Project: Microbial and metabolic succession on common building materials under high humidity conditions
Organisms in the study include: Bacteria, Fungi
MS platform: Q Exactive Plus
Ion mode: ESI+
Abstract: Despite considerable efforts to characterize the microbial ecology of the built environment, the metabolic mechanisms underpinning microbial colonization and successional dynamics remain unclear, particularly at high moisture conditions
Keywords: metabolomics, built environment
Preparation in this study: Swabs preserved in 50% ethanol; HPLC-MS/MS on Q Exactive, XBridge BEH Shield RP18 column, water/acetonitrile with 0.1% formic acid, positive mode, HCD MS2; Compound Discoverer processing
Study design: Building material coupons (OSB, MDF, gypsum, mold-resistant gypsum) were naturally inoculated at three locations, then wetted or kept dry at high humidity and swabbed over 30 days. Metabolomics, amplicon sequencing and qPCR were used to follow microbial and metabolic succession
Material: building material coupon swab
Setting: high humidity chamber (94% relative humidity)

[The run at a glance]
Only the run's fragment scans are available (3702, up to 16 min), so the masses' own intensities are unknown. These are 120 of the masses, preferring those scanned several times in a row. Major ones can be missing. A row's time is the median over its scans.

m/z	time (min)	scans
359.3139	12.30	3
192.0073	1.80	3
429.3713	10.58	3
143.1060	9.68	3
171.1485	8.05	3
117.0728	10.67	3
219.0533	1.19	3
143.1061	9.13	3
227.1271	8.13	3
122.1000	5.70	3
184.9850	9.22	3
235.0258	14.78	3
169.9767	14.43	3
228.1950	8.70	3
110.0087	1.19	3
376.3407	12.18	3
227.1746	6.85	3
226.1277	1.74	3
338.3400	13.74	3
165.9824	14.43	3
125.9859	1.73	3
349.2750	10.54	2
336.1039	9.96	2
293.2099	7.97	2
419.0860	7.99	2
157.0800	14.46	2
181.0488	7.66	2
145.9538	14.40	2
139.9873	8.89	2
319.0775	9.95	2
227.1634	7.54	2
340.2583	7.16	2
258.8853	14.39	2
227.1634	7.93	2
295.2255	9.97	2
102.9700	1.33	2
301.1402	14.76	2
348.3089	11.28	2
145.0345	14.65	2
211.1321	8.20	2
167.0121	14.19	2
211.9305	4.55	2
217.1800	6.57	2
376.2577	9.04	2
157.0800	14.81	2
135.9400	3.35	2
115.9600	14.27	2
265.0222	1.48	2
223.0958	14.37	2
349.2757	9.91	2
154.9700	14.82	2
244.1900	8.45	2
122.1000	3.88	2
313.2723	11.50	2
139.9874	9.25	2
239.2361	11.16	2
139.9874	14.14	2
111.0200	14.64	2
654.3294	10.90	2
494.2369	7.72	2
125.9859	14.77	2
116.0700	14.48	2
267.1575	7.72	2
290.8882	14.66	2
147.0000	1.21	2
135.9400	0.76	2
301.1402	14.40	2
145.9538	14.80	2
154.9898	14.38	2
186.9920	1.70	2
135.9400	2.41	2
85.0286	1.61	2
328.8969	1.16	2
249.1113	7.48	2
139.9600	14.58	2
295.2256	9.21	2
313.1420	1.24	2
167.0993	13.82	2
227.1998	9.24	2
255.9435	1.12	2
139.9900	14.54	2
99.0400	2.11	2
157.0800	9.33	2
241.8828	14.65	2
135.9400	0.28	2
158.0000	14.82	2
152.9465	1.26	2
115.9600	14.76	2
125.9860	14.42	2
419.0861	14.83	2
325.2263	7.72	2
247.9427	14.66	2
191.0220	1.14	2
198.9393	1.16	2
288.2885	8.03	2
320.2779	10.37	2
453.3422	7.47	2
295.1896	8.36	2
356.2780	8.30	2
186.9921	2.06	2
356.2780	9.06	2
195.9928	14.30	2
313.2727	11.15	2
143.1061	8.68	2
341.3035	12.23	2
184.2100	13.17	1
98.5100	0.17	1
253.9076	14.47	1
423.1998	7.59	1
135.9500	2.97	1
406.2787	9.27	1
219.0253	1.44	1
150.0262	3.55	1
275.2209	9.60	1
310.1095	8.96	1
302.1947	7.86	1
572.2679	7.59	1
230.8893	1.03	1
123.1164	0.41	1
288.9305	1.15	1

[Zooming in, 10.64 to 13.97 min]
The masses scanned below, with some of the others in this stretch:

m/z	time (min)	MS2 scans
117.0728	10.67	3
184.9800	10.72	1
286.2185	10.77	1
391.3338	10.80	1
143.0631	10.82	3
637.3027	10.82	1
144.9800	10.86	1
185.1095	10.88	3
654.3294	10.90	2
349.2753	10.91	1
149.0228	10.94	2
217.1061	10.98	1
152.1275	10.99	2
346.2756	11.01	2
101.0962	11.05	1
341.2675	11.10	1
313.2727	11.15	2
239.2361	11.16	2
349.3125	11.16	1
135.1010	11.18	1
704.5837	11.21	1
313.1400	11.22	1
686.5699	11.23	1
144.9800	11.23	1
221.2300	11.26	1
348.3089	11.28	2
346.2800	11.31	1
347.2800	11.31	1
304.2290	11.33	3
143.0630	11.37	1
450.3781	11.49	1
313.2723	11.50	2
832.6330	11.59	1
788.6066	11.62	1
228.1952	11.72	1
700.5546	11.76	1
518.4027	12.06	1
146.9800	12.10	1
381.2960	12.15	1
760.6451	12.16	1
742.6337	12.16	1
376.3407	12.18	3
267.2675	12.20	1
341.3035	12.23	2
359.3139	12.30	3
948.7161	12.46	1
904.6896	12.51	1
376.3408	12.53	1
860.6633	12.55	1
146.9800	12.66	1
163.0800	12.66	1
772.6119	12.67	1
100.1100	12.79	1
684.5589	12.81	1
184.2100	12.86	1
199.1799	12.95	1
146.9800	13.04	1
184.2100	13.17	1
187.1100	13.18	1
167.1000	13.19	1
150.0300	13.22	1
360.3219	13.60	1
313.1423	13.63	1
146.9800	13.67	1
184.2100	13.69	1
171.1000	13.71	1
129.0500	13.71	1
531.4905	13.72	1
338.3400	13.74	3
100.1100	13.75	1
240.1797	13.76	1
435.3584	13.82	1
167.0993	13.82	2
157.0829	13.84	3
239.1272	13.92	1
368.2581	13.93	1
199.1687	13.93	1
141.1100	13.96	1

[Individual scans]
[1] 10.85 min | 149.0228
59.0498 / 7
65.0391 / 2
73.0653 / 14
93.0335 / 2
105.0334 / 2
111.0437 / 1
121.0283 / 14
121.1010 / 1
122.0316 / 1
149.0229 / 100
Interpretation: The ion is C8H5O3+.

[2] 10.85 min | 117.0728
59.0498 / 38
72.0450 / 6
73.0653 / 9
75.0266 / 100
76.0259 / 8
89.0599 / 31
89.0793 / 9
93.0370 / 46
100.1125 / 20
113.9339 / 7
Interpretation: Losses from the precursor: C3H6 to 75.0266.

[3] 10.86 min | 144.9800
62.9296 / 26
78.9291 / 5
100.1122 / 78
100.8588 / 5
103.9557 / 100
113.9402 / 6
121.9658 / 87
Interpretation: Likely inorganic or metal-containing ion. Confidence 0.80.

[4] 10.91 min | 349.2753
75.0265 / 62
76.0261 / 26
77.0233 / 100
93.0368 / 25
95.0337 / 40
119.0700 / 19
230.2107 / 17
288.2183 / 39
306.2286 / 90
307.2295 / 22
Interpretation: Low-mass fragments fit 119.0700 C5H11O3+, 77.0233 C2H5O3+.

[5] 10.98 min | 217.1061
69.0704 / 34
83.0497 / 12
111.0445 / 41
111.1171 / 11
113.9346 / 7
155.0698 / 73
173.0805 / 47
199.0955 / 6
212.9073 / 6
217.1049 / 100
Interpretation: Candidate ion formulas, none certain: C10H17O5+ 0.80. Top candidate: [M+H]+ of C10H16O5. If C10H17O5+: fragment formulas: 199.0955 C10H15O4+, 173.0805 C8H13O4+, 155.0698 C8H11O3+, 111.1171 C8H15+, 111.0445 C6H7O2+, 83.0497 C5H7O+, 69.0704 C5H9+.

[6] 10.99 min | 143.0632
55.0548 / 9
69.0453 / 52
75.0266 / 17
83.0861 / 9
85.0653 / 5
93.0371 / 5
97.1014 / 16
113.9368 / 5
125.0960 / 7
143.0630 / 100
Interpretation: Ion C6H11N2S+, likely [M+H]+ of C6H10N2S; structure open. Confidence 0.77. Likely class: Azoles. A better scan would help confirm this.
Structure candidates for C6H10N2S [M+H]+, most likely first:
- 0.43 3-imidazol-1-ylpropane-1-thiol, SCCCn1ccnc1
- 0.57 something else
Peak formulas, by exact mass:
- 55.0548: C4H7+ (loss of C2H4N2S)
- 69.0453: C3H5N2+ (loss of C3H6S)
- 75.0266: C3H7S+ (loss of C3H4N2)
- 83.0861: C6H11+ (loss of N2S)
- 143.0630: C6H11N2S+ precursor

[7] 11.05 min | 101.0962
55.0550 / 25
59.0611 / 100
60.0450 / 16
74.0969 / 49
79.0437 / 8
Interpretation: Best ion formula, uncertain: C6H13O+. A better scan would help confirm this. Much of the strong signal is not assigned to this ion.

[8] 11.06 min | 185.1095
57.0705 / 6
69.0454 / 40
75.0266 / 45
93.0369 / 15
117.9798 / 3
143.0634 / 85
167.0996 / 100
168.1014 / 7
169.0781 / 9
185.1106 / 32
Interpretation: Losses from the precursor: H2O to 167.0996, C3H6 to 143.0634. Low-mass fragments fit 69.0454 C3H5N2+, 57.0705 C4H9+.

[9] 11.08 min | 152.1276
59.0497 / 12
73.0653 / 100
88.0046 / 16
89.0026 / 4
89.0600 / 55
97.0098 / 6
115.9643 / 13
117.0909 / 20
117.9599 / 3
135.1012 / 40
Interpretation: Tentatively 2-(2-Ethoxyethoxy)ethanol, CCOCCOCCO (C6H14O3, [M+NH4]+). Confidence 0.65.
Structure candidates for C6H14O3 [M+NH4]+, most likely first:
- 0.65 2-(2-Ethoxyethoxy)ethanol, CCOCCOCCO
- 0.35 something else
Peak formulas, by exact mass:
- 59.0497: C3H7O+
- 73.0653: C4H9O+
- 89.0600: C4H9O2+
- 117.0909: C6H13O2+ (loss of H2O + NH3)
- 135.1012: C6H15O3+ (loss of NH3)

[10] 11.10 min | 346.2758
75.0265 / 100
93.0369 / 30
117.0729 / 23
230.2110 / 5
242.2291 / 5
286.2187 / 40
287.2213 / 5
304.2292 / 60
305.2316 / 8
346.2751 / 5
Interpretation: Losses from the precursor: C3H6 to 304.2292. Candidate ion formulas, none certain: C19H40NO2S+ 0.28.

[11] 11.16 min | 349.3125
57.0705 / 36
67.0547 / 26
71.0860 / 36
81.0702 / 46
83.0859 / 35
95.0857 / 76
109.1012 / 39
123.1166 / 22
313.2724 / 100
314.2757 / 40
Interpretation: Probably MG 16:0, C19H38O4, as [M+NH4]+. What was isolated is the M+1 isotope of that ion. Confidence 0.80.

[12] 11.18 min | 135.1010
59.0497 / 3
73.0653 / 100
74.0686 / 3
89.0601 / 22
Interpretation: [M+H]+ of C6H14O3, probably 2-(2-Ethoxyethoxy)ethanol, CCOCCOCCO. Confidence 0.80. Likely class: Organooxygen compounds.
Structure candidates for C6H14O3 [M+H]+, most likely first:
- 0.80 2-(2-Ethoxyethoxy)ethanol, CCOCCOCCO
- 0.20 something else
Peak formulas, by exact mass:
- 73.0653: C4H9O+ (piece *CCOCC)
- 89.0601: C4H9O2+ (loss of C2H6O)

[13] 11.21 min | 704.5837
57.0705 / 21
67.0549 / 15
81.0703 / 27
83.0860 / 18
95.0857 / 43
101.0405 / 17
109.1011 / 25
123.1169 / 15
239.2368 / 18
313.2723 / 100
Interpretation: Low-mass fragments fit 123.1169 C9H15+, 109.1011 C8H13+, 95.0857 C7H11+, 83.0860 C6H11+, 81.0703 C6H9+, 67.0549 C5H7+, 57.0705 C4H9+.

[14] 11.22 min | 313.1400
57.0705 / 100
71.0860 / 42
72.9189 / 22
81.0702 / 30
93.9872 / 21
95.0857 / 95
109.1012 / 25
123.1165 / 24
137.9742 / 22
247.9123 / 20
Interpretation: Tentatively the lipid LPA 9:0 (C12H25O7P, [M+H]+). Confidence 0.51.
Peak formulas, by exact mass:
- 57.0705: C4H9+
- 71.0860: C5H11+
- 81.0702: C6H9+
- 95.0857: C7H11+
- 109.1012: C8H13+
- 123.1165: C9H15+

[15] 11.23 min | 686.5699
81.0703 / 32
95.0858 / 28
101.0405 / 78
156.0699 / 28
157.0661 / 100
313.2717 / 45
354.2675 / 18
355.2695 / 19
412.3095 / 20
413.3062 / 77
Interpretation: Low-mass fragments fit 95.0858 C7H11+, 81.0703 C6H9+.

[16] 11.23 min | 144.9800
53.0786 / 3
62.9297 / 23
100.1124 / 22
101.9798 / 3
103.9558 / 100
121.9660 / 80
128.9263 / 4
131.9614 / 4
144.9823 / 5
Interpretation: Likely inorganic or metal-containing ion. Confidence 0.80.

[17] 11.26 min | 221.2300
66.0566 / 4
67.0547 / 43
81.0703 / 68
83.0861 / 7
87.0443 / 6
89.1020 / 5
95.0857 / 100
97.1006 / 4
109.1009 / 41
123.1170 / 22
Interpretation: Unknown.

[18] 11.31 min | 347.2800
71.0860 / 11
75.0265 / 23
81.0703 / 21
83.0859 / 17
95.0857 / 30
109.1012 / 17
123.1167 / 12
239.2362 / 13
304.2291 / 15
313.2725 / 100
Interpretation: Low-mass fragments fit 123.1167 C9H15+, 109.1012 C8H13+, 95.0857 C7H11+, 83.0859 C6H11+, 81.0703 C6H9+, 71.0860 C5H11+. Candidate ion formulas, none certain: C19H39O5+ 0.29.

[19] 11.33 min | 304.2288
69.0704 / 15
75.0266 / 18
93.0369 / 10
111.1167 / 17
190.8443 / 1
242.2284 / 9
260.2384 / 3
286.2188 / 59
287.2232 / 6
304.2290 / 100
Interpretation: Losses from the precursor: H2O to 286.2188. Low-mass fragments fit 111.1167 C8H15+, 69.0704 C5H9+. Candidate ion formulas, none certain: C16H34NO2S+ 0.41.

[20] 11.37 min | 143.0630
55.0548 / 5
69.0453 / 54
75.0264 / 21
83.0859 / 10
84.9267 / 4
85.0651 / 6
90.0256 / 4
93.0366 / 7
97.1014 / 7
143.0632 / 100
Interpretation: Ion C6H11N2S+, likely [M+H]+ of C6H10N2S; structure open. A better scan would help confirm this. Confidence 0.82.
Structure candidates for C6H10N2S [M+H]+, most likely first:
- 0.21 3-imidazol-1-ylpropane-1-thiol, SCCCn1ccnc1
- 0.03 1-imidazol-1-ylpropane-2-thiol, CC(S)Cn1ccnc1
- 0.76 something else
Peak formulas, by exact mass:
- 55.0548: C4H7+ (loss of C2H4N2S)
- 69.0453: C3H5N2+ (loss of C3H6S)
- 75.0264: C3H7S+ (loss of C3H4N2)
- 83.0859: C6H11+ (loss of N2S)
- 143.0632: C6H11N2S+ precursor

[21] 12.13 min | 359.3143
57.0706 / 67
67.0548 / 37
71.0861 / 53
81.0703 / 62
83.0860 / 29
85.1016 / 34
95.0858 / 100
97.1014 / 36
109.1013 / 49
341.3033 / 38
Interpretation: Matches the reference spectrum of MG 18:0: C21H42O4, ion [M+H]+. (monoacylglycerol).
Peak formulas, by exact mass:
- 57.0706: C4H9+
- 67.0548: C5H7+
- 71.0861: C5H11+
- 81.0703: C6H9+
- 83.0860: C6H11+
- 85.1016: C6H13+
- 95.0858: C7H11+
- 97.1014: C7H13+
- 109.1013: C8H13+
- 341.3033: C21H41O3+ (loss of H2O)

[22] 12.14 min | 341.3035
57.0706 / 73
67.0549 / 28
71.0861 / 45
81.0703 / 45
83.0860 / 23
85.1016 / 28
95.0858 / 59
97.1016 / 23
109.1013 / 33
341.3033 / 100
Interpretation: Appears at about the same time as scan 21, and together they fit one molecule, C21H42O4, as [M+H]+ there and [M+H-H2O]+ here. So this ion is probably C21H41O3+.
Peak formulas, by exact mass:
- 57.0706: C4H9+
- 67.0549: C5H7+
- 71.0861: C5H11+
- 81.0703: C6H9+
- 83.0860: C6H11+
- 85.1016: C6H13+
- 95.0858: C7H11+
- 97.1016: C7H13+
- 109.1013: C8H13+
- 341.3033: C21H41O3+ precursor

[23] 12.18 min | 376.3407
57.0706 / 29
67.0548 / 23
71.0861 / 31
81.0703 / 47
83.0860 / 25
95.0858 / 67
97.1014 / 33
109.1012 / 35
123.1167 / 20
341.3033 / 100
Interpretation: [M+NH4]+ of MG 18:0, C21H42O4; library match, given at the level the spectrum supports. (monoacylglycerol).
Peak formulas, by exact mass:
- 71.0861: C5H11+
- 81.0703: C6H9+
- 83.0860: C6H11+
- 95.0858: C7H11+
- 97.1014: C7H13+
- 109.1012: C8H13+
- 123.1167: C9H15+
- 341.3033: C21H41O3+ (loss of H2O + NH3)

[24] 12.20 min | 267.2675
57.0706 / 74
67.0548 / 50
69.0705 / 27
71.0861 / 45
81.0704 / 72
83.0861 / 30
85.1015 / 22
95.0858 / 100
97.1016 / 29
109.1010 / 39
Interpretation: The ion is C18H35O+. Confidence 1.00. Likely class: Fatty Acyls.
Peak formulas, by exact mass:
- 57.0706: C4H9+
- 67.0548: C5H7+
- 69.0705: C5H9+
- 71.0861: C5H11+
- 81.0704: C6H9+
- 83.0861: C6H11+
- 85.1015: C6H13+
- 95.0858: C7H11+
- 97.1016: C7H13+
- 109.1010: C8H13+

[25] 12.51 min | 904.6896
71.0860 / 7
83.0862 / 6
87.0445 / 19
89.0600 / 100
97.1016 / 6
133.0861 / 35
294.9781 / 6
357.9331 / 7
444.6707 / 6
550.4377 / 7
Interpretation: Ion C46H98NO15+, likely [M+NH4]+ of C46H94O15; structure open. Confidence 0.92.
Structure candidates for C46H94O15 [M+NH4]+, most likely first:
- 0.49 CCCCCCCCCCCCCCCCCCOCCOCCOCCOCCOCCOCCOCCOCCOCCOCCOCCOCCOCCOCCO
- 0.51 something else
Peak formulas, by exact mass:
- 71.0860: C5H11+
- 83.0862: C6H11+
- 87.0445: C4H7O2+
- 89.0600: C4H9O2+
- 97.1016: C7H13+
- 133.0861: C6H13O3+

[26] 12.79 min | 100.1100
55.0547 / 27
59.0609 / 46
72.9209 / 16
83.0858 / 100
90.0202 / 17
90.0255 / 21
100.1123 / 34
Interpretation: The ion is C6H14N+. Confidence 0.92.
Peak formulas, by exact mass:
- 55.0547: C4H7+ (loss of C2H7N)
- 83.0858: C6H11+ (loss of NH3)
- 100.1123: C6H14N+ precursor

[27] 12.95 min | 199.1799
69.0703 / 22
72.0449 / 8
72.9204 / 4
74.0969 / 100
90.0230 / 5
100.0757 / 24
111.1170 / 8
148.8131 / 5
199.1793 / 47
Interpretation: Ion C11H23N2O+, likely [M+H]+ of C11H22N2O; structure open. Confidence 0.94. Likely class: Organic carbonic acids and derivatives.
Structure candidates for C11H22N2O [M+H]+, most likely first:
- 0.20 3-cyclohexyl-1,1-diethylurea, CCN(CC)C(=O)NC1CCCCC1
- 0.80 something else
Peak formulas, by exact mass:
- 69.0703: C5H9+
- 72.0449: C3H6NO+
- 74.0969: C4H12N+
- 100.0757: C5H10NO+ (loss of C6H13N)
- 111.1170: C8H15+ (loss of C3H8N2O)
- 199.1793: C11H23N2O+ precursor

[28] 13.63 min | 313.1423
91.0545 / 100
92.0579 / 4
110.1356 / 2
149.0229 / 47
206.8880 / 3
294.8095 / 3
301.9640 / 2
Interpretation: [M+H]+ of C19H20O4: Benzyl butyl phthalate, CCCCOC(=O)c1ccccc1C(=O)OCc1ccccc1, or an isomer much like it. Confidence 0.97. Likely class: Benzene and substituted derivatives.
Structure candidates for C19H20O4 [M+H]+, most likely first:
- 0.48 Benzyl butyl phthalate, CCCCOC(=O)c1ccccc1C(=O)OCc1ccccc1
- 0.52 something else
Peak formulas, by exact mass:
- 91.0545: C7H7+
- 149.0229: C8H5O3+

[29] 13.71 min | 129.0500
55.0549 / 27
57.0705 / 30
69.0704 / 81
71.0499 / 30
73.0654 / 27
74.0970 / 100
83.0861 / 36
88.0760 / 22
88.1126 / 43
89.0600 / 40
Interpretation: Low-mass fragments fit 69.0704 C5H9+, 55.0549 C4H7+.

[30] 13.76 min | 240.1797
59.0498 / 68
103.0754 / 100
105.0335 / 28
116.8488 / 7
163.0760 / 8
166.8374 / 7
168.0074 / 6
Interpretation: Tetraglyme, COCCOCCOCCOCCOC; C10H22O5, [M+NH4]+. No standard was run. Confidence 0.96. Likely class: Organooxygen compounds.
Structure candidates for C10H22O5 [M+NH4]+, most likely first:
- 0.96 Tetraglyme, COCCOCCOCCOCCOC
- 0.04 something else
Peak formulas, by exact mass:
- 59.0498: C3H7O+
- 103.0754: C5H11O2+ (piece *CCOCCOC)

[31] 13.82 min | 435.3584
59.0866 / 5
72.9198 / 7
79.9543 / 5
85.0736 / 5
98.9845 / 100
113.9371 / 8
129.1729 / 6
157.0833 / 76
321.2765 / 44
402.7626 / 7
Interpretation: Tentatively Tris(2-ethylhexyl)phosphate, CCCCC(CC)COP(=O)(OCC(CC)CCCC)OCC(CC)CCCC (C24H51O4P, [M+H]+).

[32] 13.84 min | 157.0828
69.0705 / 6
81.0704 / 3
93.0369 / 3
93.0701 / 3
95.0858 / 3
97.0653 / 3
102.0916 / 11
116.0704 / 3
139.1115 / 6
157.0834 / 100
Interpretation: The ion is C6H14NaO3+. Another ion of the same compound would help confirm this.

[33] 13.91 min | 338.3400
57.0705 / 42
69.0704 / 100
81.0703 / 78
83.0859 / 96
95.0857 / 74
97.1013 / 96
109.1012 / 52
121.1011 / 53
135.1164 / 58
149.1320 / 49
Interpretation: [M+H]+ of FA 22:1 amide, C22H43NO; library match, given at the level the spectrum supports. Compound class: fatty acid amide.
Peak formulas, by exact mass:
- 57.0705: C4H9+
- 69.0704: C5H9+
- 81.0703: C6H9+
- 83.0859: C6H11+
- 95.0857: C7H11+
- 97.1013: C7H13+
- 109.1012: C8H13+
- 121.1011: C9H13+
- 135.1164: C10H15+
- 149.1320: C11H17+

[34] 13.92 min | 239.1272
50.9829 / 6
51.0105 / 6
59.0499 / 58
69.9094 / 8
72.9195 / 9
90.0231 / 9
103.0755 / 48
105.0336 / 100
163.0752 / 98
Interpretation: Ion C13H19O4+, likely [M+H]+ of C13H18O4; structure open. Confidence 0.97.
Structure candidates for C13H18O4 [M+H]+, most likely first:
- 0.14 2-[2-(2-methoxyethoxy)ethoxy]-1-phenylethanone, COCCOCCOCC(=O)c1ccccc1
- 0.09 1-(2-hydroxypropoxy)propan-2-yl benzoate, CC(O)COCC(C)OC(=O)c1ccccc1
- 0.77 something else
Peak formulas, by exact mass:
- 59.0499: C3H7O+
- 103.0755: C5H11O2+
- 105.0336: C7H5O+
- 163.0752: C10H11O2+ (loss of C3H8O2)

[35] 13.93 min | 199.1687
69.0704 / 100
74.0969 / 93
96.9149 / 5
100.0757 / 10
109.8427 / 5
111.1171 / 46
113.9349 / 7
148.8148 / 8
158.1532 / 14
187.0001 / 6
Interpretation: Ion C12H23O2+, likely [M+H]+ of C12H22O2; structure open. Confidence 0.96.
Peak formulas, by exact mass:
- 69.0704: C5H9+
- 111.1171: C8H15+ (loss of C4H8O2)

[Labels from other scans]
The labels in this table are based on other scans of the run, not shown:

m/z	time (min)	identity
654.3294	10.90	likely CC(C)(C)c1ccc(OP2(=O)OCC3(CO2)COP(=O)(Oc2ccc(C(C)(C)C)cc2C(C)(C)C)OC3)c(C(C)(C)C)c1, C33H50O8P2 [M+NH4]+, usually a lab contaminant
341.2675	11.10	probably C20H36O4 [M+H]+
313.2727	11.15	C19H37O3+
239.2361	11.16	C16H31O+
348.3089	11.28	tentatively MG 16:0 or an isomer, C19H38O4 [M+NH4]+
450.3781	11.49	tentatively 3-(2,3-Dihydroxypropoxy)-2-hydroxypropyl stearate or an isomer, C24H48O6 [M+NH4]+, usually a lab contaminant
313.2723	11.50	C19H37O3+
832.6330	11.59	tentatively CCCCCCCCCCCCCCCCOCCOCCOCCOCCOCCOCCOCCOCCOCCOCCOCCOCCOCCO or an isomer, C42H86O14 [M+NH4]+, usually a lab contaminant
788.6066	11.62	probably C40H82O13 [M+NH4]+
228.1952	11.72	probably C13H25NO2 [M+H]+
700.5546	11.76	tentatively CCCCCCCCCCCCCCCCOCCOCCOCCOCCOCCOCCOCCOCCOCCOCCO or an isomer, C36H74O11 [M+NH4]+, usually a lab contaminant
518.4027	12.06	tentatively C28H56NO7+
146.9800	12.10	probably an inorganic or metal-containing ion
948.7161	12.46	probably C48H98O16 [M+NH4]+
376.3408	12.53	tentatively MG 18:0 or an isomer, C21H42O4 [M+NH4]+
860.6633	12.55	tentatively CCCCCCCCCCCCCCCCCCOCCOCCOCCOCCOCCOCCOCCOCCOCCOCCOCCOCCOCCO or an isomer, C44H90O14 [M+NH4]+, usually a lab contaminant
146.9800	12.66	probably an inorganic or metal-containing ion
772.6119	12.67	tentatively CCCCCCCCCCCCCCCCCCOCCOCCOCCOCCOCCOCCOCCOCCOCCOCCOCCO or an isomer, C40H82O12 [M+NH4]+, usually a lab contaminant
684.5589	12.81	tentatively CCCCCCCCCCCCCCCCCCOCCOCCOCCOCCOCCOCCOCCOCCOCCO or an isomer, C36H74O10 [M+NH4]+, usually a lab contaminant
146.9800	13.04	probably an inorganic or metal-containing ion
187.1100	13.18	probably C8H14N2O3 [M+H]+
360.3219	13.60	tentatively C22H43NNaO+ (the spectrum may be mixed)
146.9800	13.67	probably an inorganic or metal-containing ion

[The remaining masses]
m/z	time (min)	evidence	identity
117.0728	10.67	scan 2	unlabelled
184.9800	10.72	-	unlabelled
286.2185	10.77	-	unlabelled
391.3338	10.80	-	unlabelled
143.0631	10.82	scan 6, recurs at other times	probably C6H10N2S [M+H]+ (perhaps background, or a peak's tail)
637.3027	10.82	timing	probably [M+H]+ of the molecule that gives 654.3294 (C33H50O8P2), usually a lab contaminant
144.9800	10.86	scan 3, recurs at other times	probably an inorganic or metal-containing ion (perhaps background, or a peak's tail)
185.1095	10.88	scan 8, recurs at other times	unlabelled (perhaps background, or a peak's tail)
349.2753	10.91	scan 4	unlabelled
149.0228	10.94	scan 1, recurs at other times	probably C8H5O3+ (perhaps background, or a peak's tail)
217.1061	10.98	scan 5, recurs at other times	unlabelled (perhaps background, or a peak's tail)
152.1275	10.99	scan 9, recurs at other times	tentatively 2-(2-Ethoxyethoxy)ethanol, C6H14O3 [M+NH4]+, usually a lab contaminant (perhaps background, or a peak's tail)
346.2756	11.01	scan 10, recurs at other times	unlabelled (perhaps background, or a peak's tail)
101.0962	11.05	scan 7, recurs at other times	tentatively C6H13O+ (the spectrum may be mixed) (perhaps background, or a peak's tail)
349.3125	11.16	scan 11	perhaps an isotope peak of C19H42NO4+
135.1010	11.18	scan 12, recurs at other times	likely 2-(2-Ethoxyethoxy)ethanol, C6H14O3 [M+H]+, usually a lab contaminant (perhaps background, or a peak's tail)
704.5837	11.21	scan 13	unlabelled
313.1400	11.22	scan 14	tentatively LPA 9:0, C12H25O7P [M+H]+
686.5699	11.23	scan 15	unlabelled
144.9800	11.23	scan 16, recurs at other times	probably an inorganic or metal-containing ion (perhaps background, or a peak's tail)
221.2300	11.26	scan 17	unlabelled
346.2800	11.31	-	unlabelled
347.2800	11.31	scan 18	unlabelled
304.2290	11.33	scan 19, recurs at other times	unlabelled (perhaps background, or a peak's tail)
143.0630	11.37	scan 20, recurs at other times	probably C6H10N2S [M+H]+ (perhaps background, or a peak's tail)
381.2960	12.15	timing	probably [M+Na]+ of the molecule that gives 376.3407 (putatively MG 18:0)
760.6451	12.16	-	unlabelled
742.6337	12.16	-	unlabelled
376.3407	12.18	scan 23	putatively MG 18:0, C21H42O4 [M+NH4]+
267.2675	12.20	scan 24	C18H35O+
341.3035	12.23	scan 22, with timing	probably [M+H-H2O]+ of the molecule that gives 359.3139 (putatively MG 18:0)
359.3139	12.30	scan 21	putatively MG 18:0, C21H42O4 [M+H]+
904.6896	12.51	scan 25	probably C46H94O15 [M+NH4]+
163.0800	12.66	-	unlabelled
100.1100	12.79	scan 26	C6H14N+
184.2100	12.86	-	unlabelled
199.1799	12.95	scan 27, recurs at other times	probably C11H22N2O [M+H]+ (perhaps background, or a peak's tail)
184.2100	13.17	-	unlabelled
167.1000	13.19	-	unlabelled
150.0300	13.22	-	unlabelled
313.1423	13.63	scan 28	Benzyl butyl phthalate or an isomer, C19H20O4 [M+H]+, usually a lab contaminant
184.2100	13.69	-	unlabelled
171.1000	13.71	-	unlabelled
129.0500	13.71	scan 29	unlabelled
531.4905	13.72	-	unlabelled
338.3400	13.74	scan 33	putatively FA 22:1 amide, C22H43NO [M+H]+, usually a lab contaminant
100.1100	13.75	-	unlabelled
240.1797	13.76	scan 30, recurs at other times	Tetraglyme, C10H22O5 [M+NH4]+, usually a lab contaminant (perhaps background, or a peak's tail)
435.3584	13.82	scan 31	tentatively Tris(2-ethylhexyl)phosphate, C24H51O4P [M+H]+, usually a lab contaminant
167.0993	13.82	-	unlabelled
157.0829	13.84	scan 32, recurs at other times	probably C6H14NaO3+ (perhaps background, or a peak's tail)
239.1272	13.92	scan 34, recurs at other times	probably C13H18O4 [M+H]+ (perhaps background, or a peak's tail)
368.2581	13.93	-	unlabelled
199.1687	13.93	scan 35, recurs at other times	probably C12H22O2 [M+H]+ (perhaps background, or a peak's tail)
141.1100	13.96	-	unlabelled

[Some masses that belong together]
- At 10.90 min, 2 masses probably come from one molecule, likely CC(C)(C)c1ccc(OP2(=O)OCC3(CO2)COP(=O)(Oc2ccc(C(C)(C)C)cc2C(C)(C)C)OC3)c(C(C)(C)C)c1 (C33H50O8P2), usually a lab contaminant: 654.3294 [M+NH4]+ and 637.3027 [M+H]+.
- At 12.18 min, 2 masses probably come from one molecule, putatively MG 18:0 (C21H42O4): 376.3407 [M+NH4]+ and 381.2960 [M+Na]+.
- At 12.30 min, 2 masses probably come from one molecule, putatively MG 18:0 (C21H42O4): 359.3139 [M+H]+ and 341.3035 [M+H-H2O]+.